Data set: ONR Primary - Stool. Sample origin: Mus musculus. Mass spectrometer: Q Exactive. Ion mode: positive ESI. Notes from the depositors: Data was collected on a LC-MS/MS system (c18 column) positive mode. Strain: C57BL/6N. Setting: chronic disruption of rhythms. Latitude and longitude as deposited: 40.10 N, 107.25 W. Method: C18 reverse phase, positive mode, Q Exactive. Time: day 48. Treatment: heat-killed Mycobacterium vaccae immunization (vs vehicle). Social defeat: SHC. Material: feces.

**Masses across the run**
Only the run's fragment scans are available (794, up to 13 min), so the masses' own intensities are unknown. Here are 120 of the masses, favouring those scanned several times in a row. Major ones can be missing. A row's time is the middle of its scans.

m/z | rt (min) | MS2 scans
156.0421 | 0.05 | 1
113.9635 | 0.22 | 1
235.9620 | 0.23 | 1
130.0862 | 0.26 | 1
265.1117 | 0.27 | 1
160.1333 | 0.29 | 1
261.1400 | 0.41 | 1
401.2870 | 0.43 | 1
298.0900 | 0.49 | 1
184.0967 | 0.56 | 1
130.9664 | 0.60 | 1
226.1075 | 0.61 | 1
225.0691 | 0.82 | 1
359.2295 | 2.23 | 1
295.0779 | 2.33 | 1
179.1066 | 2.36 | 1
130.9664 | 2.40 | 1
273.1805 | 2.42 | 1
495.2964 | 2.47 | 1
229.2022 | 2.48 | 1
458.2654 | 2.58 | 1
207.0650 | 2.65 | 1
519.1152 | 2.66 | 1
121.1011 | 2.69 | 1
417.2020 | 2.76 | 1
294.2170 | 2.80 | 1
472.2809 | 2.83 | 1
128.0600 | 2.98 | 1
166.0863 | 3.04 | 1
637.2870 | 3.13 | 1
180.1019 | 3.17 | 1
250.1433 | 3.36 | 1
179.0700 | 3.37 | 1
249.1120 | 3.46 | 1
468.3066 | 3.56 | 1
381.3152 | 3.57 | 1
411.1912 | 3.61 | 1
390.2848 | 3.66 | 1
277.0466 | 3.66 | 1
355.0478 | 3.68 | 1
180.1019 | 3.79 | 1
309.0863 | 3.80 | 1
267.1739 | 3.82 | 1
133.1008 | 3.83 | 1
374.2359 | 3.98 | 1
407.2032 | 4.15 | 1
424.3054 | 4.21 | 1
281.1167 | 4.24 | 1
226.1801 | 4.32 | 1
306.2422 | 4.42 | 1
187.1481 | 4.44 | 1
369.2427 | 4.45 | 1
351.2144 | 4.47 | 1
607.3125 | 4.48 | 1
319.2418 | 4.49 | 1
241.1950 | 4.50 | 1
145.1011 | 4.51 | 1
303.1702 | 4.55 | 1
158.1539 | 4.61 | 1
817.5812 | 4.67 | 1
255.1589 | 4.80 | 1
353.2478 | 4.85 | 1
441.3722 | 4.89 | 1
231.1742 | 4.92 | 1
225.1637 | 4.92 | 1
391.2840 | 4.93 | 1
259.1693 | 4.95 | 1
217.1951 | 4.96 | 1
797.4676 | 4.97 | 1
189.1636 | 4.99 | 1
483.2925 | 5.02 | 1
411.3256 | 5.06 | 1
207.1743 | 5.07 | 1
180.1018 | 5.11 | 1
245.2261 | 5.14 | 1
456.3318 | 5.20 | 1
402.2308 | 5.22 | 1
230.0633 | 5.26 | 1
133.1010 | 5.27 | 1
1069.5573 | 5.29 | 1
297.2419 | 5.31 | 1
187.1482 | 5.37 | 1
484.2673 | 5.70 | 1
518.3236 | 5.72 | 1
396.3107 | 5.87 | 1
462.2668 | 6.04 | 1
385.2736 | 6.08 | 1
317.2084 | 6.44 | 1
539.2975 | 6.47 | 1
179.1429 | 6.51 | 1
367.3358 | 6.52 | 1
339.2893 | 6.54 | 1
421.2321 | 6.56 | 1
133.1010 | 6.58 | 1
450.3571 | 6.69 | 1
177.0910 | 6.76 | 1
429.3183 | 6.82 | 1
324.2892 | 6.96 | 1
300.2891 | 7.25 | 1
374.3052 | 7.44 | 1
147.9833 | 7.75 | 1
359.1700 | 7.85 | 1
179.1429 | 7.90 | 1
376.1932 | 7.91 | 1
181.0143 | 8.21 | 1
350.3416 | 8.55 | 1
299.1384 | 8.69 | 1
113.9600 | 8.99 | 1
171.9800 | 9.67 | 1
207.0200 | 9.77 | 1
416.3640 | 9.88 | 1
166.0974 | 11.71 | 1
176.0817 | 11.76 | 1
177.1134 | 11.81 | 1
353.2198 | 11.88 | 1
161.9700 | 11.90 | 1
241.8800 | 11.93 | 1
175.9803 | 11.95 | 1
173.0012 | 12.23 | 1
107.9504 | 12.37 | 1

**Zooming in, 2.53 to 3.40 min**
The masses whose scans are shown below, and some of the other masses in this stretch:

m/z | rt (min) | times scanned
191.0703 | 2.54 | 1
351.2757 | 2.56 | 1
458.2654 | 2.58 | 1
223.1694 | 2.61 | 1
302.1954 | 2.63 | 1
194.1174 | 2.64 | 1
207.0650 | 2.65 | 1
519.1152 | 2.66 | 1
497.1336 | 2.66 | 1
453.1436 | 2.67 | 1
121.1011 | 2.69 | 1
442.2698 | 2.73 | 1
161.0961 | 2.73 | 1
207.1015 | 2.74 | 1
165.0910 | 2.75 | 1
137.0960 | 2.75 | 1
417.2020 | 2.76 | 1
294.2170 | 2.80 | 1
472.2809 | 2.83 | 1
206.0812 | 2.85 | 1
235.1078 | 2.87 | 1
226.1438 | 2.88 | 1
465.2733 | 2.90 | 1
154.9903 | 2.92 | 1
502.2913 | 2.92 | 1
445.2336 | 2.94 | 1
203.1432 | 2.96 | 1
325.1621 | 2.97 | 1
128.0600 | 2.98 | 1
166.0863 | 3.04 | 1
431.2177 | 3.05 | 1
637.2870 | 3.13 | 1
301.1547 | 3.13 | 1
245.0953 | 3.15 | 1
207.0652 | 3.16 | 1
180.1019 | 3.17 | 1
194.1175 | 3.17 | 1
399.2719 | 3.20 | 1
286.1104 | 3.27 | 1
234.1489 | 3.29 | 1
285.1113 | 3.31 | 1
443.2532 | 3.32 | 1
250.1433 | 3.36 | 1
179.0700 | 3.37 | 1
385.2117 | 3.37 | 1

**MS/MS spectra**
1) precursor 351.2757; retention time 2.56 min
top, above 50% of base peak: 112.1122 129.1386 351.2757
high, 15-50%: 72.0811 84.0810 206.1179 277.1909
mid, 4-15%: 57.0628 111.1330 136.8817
C19H35N4O2+; most likely C19H34N4O2 as [M+H]+. No structure assigned. (p = 0.80). Class: Phenols.
Assigned peaks: 72.0811: C4H10N+; 84.0810: C5H10N+; 112.1122: C7H14N+; 129.1386: C7H17N2+; 206.1179: C12H16NO2+; 277.1909: C16H25N2O2+ (C3H10N2 lost); 351.2757: C19H35N4O2+ (precursor)
Structure candidates for C19H34N4O2 [M+H]+, most likely first: NCCCNCCCCNCCCNC(=O)CCc1ccc(O)cc1 45%; NCCCNCCCCNCCCNC(=O)CCc1ccccc1O 6%; NCCCNCCCCNCCCNC(=O)CCc1cccc(O)c1 5%; not listed 44%

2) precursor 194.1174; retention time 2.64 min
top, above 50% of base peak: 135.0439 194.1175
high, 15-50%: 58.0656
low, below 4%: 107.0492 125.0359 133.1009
[M]+ of C11H16NO2; best candidate, uncertain: (4-carboxyphenyl)methyl-trimethylazanium, C[N+](C)(C)Cc1ccc(C(=O)O)cc1. (p = 0.57).
Assigned peaks: 58.0656: C3H8N+; 107.0492: C7H7O+ (C4H9NO lost); 135.0439: C8H7O2+ (C3H9N lost); 194.1175: C11H16NO2+ (precursor)
Structure candidates for C11H16NO2 [M]+, most likely first: (4-carboxyphenyl)methyl-trimethylazanium, C[N+](C)(C)Cc1ccc(C(=O)O)cc1 57%; (3-carboxyphenyl)methyl-trimethylazanium, C[N+](C)(C)Cc1cccc(C(=O)O)c1 6%; not listed 37%

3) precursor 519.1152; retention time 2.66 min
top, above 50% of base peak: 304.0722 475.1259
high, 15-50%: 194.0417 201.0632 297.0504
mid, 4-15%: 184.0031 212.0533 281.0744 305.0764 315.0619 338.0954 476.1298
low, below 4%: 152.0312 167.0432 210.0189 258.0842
C20H24N4NaO9S+; most likely C20H24N4O9S as [M+Na]+. No structure assigned. This ion alone may not settle the call. (p = 0.75).
Assigned peaks: 201.0632: C9H10N2NaO2+; 475.1259: C19H24N4NaO7S+ (CO2 lost)

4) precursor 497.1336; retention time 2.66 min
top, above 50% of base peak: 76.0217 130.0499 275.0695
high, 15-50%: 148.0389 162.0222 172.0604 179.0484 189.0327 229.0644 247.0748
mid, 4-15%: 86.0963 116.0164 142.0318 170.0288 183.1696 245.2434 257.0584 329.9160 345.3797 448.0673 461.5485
Elutes with scan 3, and together they fit one molecule, C20H24N4O9S, as [M+Na]+ there and [M+H]+ here. That would make the ion C20H25N4O9S+.
Assigned peaks: 76.0217: C2H6NS+; 86.0963: C5H12N+; 116.0164: C4H6NOS+; 130.0499: C5H8NO3+; 142.0318: C6H8NOS+; 148.0389: C8H6NO2+; 162.0222: C5H8NO3S+; 170.0288: C3H8NO7+; 172.0604: C7H10NO4+

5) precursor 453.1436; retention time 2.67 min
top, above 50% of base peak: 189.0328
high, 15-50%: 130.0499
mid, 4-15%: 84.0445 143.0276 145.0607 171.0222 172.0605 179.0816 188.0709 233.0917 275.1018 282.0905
C19H25N4O7S+; most likely C19H24N4O7S as [M+H]+. No structure assigned. (p = 0.74).
Assigned peaks: 84.0445: C4H6NO+; 130.0499: C5H8NO3+; 143.0276: C5H7N2OS+; 145.0607: C5H9N2O3+; 172.0605: C7H10NO4+; 179.0816: C9H11N2O2+; 188.0709: C11H10NO2+; 233.0917: C12H13N2O3+; 282.0905: C12H16N3O3S+
Structure candidates for C19H24N4O7S [M+H]+, most likely first: CC(=O)NC(CCC(=O)NC(CSC=Nc1ccccc1)C(=O)NCC(=O)O)C(=O)O (in silico) 18%; not listed 82%

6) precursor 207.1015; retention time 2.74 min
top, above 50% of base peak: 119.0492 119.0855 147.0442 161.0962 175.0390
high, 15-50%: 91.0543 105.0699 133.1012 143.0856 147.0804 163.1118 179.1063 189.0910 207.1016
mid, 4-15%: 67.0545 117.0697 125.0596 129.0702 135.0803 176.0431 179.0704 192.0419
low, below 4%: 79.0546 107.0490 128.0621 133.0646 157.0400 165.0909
Composition C12H15O3+; not identified further. (p = 0.99).
Assigned peaks: 67.0545: C5H7+; 91.0543: C7H7+; 105.0699: C8H9+; 117.0697: C9H9+ (C3H6O3 lost); 119.0492: C8H7O+ (C4H8O2 lost); 119.0855: C9H11+ (C3H4O3 lost); 125.0596: C7H9O2+ (C5H6O lost); 129.0702: C10H9+ (C2H6O3 lost); 133.1012: C10H13+ (C2H2O3 lost); 135.0803: C9H11O+ (C3H4O2 lost); 143.0856: C11H11+ (CH2O2 + H2O lost); 147.0442: C9H7O2+ (C3H8O lost); 147.0804: C10H11O+ (C2H4O2 lost); 161.0962: C11H13O+ (CH2O2 lost); 163.1118: C11H15O+ (CO2 lost); 179.0704: C10H11O3+ (C2H4 lost); 179.1063: C11H15O2+ (CO lost); 189.0910: C12H13O2+ (H2O lost); 207.1016: C12H15O3+ (precursor)

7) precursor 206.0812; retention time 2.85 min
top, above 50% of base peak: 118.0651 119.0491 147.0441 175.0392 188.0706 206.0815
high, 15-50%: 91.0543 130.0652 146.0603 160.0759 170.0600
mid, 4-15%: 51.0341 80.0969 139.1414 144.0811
[M+H]+ of C11H11NO3; best candidate, uncertain: Indolelactic acid, O=C(O)C(O)Cc1c[nH]c2ccccc12. (p = 0.58).
Assigned peaks: 91.0543: C7H7+; 118.0651: C8H8N+ (C3H4O3 lost); 119.0491: C8H7O+ (C3H5NO2 lost); 130.0652: C9H8N+ (C2H4O3 lost); 144.0811: C10H10N+ (CH2O3 lost); 146.0603: C9H8NO+ (C2H4O2 lost); 147.0441: C9H7O2+ (C2H5NO lost); 160.0759: C10H10NO+ (CH2O2 lost); 170.0600: C11H8NO+ (2 H2O lost); 175.0392: C10H7O3+ (CH5N lost); 188.0706: C11H10NO2+ (H2O lost); 206.0815: C11H12NO3+ (precursor)
Structure candidates for C11H11NO3 [M+H]+, most likely first: Indolelactic acid, O=C(O)C(O)Cc1c[nH]c2ccccc12 58%; not listed 42%

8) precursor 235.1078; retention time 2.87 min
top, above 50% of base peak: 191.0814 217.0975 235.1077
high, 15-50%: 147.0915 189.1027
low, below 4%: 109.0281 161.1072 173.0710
[M+H]+ of C12H14N2O3; best candidate, uncertain: 4-(2-hydroxyethyl)-6,7-dimethyl-1H-quinoxaline-2,3-dione, Cc1cc2[nH]c(=O)c(=O)n(CCO)c2cc1C. (p = 0.56).
Assigned peaks: 147.0915: C9H11N2+ (C3H4O3 lost); 161.1072: C10H13N2+ (C2H2O3 lost); 189.1027: C11H13N2O+ (CH2O2 lost); 191.0814: C10H11N2O2+ (C2H4O lost); 217.0975: C12H13N2O2+ (H2O lost); 235.1077: C12H15N2O3+ (precursor)
Structure candidates for C12H14N2O3 [M+H]+, most likely first: 4-(2-hydroxyethyl)-6,7-dimethyl-1H-quinoxaline-2,3-dione, Cc1cc2[nH]c(=O)c(=O)n(CCO)c2cc1C 56%; not listed 44%

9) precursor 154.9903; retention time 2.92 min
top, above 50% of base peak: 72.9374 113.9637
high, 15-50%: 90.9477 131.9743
Reads as inorganic or metal-containing ion. (p = 0.80)

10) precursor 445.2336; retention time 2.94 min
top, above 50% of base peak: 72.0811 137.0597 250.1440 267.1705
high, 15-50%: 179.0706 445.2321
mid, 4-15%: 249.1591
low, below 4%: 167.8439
[M+H]+ of C24H32N2O6; best candidate, uncertain: JBIR-94, COc1cc(CCC(=O)NCCCCNC(=O)CCc2ccc(O)c(OC)c2)ccc1O. (p = 0.70). Class: Phenols.
Assigned peaks: 72.0811: C4H10N+; 137.0597: C8H9O2+; 179.0706: C10H11O3+; 249.1591: C14H21N2O2+; 250.1440: C14H20NO3+; 267.1705: C14H23N2O3+; 445.2321: C24H33N2O6+ (precursor)
Structure candidates for C24H32N2O6 [M+H]+, most likely first: JBIR-94, COc1cc(CCC(=O)NCCCCNC(=O)CCc2ccc(O)c(OC)c2)ccc1O 70%; not listed 30%

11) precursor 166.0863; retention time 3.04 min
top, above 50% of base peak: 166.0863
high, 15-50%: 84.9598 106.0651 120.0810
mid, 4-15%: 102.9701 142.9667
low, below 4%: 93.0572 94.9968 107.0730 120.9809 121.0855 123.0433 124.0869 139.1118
C9H12NO2+; most likely C9H11NO2 as [M+H]+. No structure assigned.

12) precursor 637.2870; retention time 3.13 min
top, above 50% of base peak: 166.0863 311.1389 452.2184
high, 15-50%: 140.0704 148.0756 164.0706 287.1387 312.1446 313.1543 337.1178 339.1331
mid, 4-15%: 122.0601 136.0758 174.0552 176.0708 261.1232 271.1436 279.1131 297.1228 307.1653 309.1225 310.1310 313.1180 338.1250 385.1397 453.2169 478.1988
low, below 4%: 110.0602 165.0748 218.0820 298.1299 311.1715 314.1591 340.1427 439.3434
Tentative composition C33H41N4O9+. This scan alone may not settle the call. (p = 0.66).
Assigned peaks: 122.0601: C7H8NO+; 136.0758: C8H10NO+; 140.0704: C7H10NO2+; 148.0756: C9H10NO+; 164.0706: C9H10NO2+; 166.0863: C9H12NO2+; 174.0552: C10H8NO2+; 176.0708: C10H10NO2+; 261.1232: C14H17N2O3+; 271.1436: C16H19N2O2+; 279.1131: C17H15N2O2+; 287.1387: C16H19N2O3+; 297.1228: C17H17N2O3+; 307.1653: C16H23N2O4+; 309.1225: C18H17N2O3+; 311.1389: C18H19N2O3+; 313.1180: C17H17N2O4+; 313.1543: C18H21N2O3+; 337.1178: C19H17N2O4+; 338.1250: C16H20NO7+; 339.1331: C19H19N2O4+; 385.1397: C20H21N2O6+; 452.2184: C25H30N3O5+; 453.2169: C29H29N2O3+

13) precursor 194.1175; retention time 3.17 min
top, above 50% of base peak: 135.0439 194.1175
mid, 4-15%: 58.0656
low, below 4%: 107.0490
[M]+ of C11H16NO2; best candidate, uncertain: (4-carboxyphenyl)methyl-trimethylazanium, C[N+](C)(C)Cc1ccc(C(=O)O)cc1. (p = 0.58).
Assigned peaks: 58.0656: C3H8N+; 135.0439: C8H7O2+ (C3H9N lost); 194.1175: C11H16NO2+ (precursor)
Structure candidates for C11H16NO2 [M]+, most likely first: (4-carboxyphenyl)methyl-trimethylazanium, C[N+](C)(C)Cc1ccc(C(=O)O)cc1 58%; (3-carboxyphenyl)methyl-trimethylazanium, C[N+](C)(C)Cc1cccc(C(=O)O)c1 6%; not listed 36%

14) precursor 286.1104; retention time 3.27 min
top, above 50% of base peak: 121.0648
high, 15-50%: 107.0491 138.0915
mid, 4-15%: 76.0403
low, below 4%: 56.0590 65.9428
C13H20NO4S+; most likely C13H19NO4S as [M+H]+. No structure assigned. (p = 0.73).
Assigned peaks: 76.0403: C2H6NO2+; 107.0491: C7H7O+; 121.0648: C8H9O+; 138.0915: C8H12NO+

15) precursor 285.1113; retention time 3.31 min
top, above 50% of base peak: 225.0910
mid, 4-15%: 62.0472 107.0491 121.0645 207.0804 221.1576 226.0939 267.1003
C17H17O4+; most likely C17H16O4 as [M+H]+. No structure assigned. (p = 0.86).
Assigned peaks: 107.0491: C7H7O+; 121.0645: C8H9O+; 207.0804: C15H11O+ (C2H6O3 lost); 225.0910: C15H13O2+ (C2H4O2 lost)

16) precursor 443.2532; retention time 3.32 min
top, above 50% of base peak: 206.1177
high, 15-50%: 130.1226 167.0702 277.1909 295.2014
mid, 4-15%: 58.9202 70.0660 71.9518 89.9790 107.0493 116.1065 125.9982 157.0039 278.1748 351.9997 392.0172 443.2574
C25H35N2O5+; most likely C25H34N2O5 as [M+H]+. No structure assigned. (p = 0.79).
Assigned peaks: 70.0660: C4H8N+; 107.0493: C7H7O+; 116.1065: C6H14NO+; 130.1226: C7H16NO+; 167.0702: C9H11O3+; 206.1177: C12H16NO2+; 277.1909: C16H25N2O2+; 278.1748: C16H24NO3+; 295.2014: C16H27N2O3+; 443.2574: C25H35N2O5+ (precursor)
Structure candidates for C25H34N2O5 [M+H]+, most likely first: O=C(CCc1ccc(O)cc1)NCCCN(CCCCO)C(=O)CCc1ccc(O)cc1 (in silico) 18%; not listed 82%

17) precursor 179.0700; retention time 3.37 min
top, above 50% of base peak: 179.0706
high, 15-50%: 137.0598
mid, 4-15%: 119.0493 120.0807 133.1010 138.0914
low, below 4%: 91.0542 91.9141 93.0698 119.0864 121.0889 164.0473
Formula candidates: C10H11O3+ 0.90. If C10H11O3+: fragments: 137.0598 C8H9O2+, 119.0493 C8H7O+, 93.0698 C7H9+, 91.0542 C7H7+. Precursor loses C2H2O to 137.0598, C2H4O2 to 119.0493.

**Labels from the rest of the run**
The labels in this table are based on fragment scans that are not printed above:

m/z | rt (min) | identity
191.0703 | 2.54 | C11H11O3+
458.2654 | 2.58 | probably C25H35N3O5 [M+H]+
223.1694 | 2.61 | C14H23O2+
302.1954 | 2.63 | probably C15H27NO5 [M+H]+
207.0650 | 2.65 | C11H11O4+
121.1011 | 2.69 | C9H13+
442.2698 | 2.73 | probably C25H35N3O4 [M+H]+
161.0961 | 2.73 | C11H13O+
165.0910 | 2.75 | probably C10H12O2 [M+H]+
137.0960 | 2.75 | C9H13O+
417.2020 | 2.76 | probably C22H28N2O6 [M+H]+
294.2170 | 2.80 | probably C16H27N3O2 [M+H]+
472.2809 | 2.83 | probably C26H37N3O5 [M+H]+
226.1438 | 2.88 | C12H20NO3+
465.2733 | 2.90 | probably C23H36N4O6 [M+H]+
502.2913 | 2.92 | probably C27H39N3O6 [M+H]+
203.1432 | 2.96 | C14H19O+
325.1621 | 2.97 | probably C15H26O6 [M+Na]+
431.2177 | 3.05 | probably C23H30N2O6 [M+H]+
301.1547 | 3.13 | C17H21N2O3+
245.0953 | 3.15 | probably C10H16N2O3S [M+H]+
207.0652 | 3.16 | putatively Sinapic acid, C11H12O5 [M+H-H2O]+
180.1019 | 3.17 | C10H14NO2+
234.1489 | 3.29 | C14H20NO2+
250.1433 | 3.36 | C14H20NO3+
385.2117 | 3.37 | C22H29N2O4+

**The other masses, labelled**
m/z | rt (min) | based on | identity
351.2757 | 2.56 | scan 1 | probably C19H34N4O2 [M+H]+
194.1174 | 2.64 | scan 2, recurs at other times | tentatively (4-carboxyphenyl)methyl-trimethylazanium, C11H16NO2 [M]+, usually a lab contaminant (perhaps background, or a peak's tail)
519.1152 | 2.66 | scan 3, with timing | probably [M+Na]+ of the molecule that gives 497.1336 (C20H24N4O9S)
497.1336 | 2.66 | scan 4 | probably C20H24N4O9S [M+H]+
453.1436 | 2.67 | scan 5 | probably C19H24N4O7S [M+H]+
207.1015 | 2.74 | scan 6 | C12H15O3+
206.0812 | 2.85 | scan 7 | tentatively Indolelactic acid, C11H11NO3 [M+H]+
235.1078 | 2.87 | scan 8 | tentatively 4-(2-hydroxyethyl)-6,7-dimethyl-1H-quinoxaline-2,3-dione, C12H14N2O3 [M+H]+
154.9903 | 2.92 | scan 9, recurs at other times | probably an inorganic or metal-containing ion (perhaps background, or a peak's tail)
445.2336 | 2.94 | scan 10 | tentatively JBIR-94, C24H32N2O6 [M+H]+
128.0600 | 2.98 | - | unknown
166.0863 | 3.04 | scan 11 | probably C9H11NO2 [M+H]+
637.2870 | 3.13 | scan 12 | tentatively C33H41N4O9+
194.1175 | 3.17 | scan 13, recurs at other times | tentatively (4-carboxyphenyl)methyl-trimethylazanium, C11H16NO2 [M]+, usually a lab contaminant (perhaps background, or a peak's tail)
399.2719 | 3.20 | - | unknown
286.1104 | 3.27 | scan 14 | probably C13H19NO4S [M+H]+
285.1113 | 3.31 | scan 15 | probably C17H16O4 [M+H]+
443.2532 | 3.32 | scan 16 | probably C25H34N2O5 [M+H]+
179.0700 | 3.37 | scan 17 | unknown

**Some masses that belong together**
- At 2.66 min, 2 masses probably come from one molecule, C20H24N4O9S: 497.1336 [M+H]+ and 519.1152 [M+Na]+.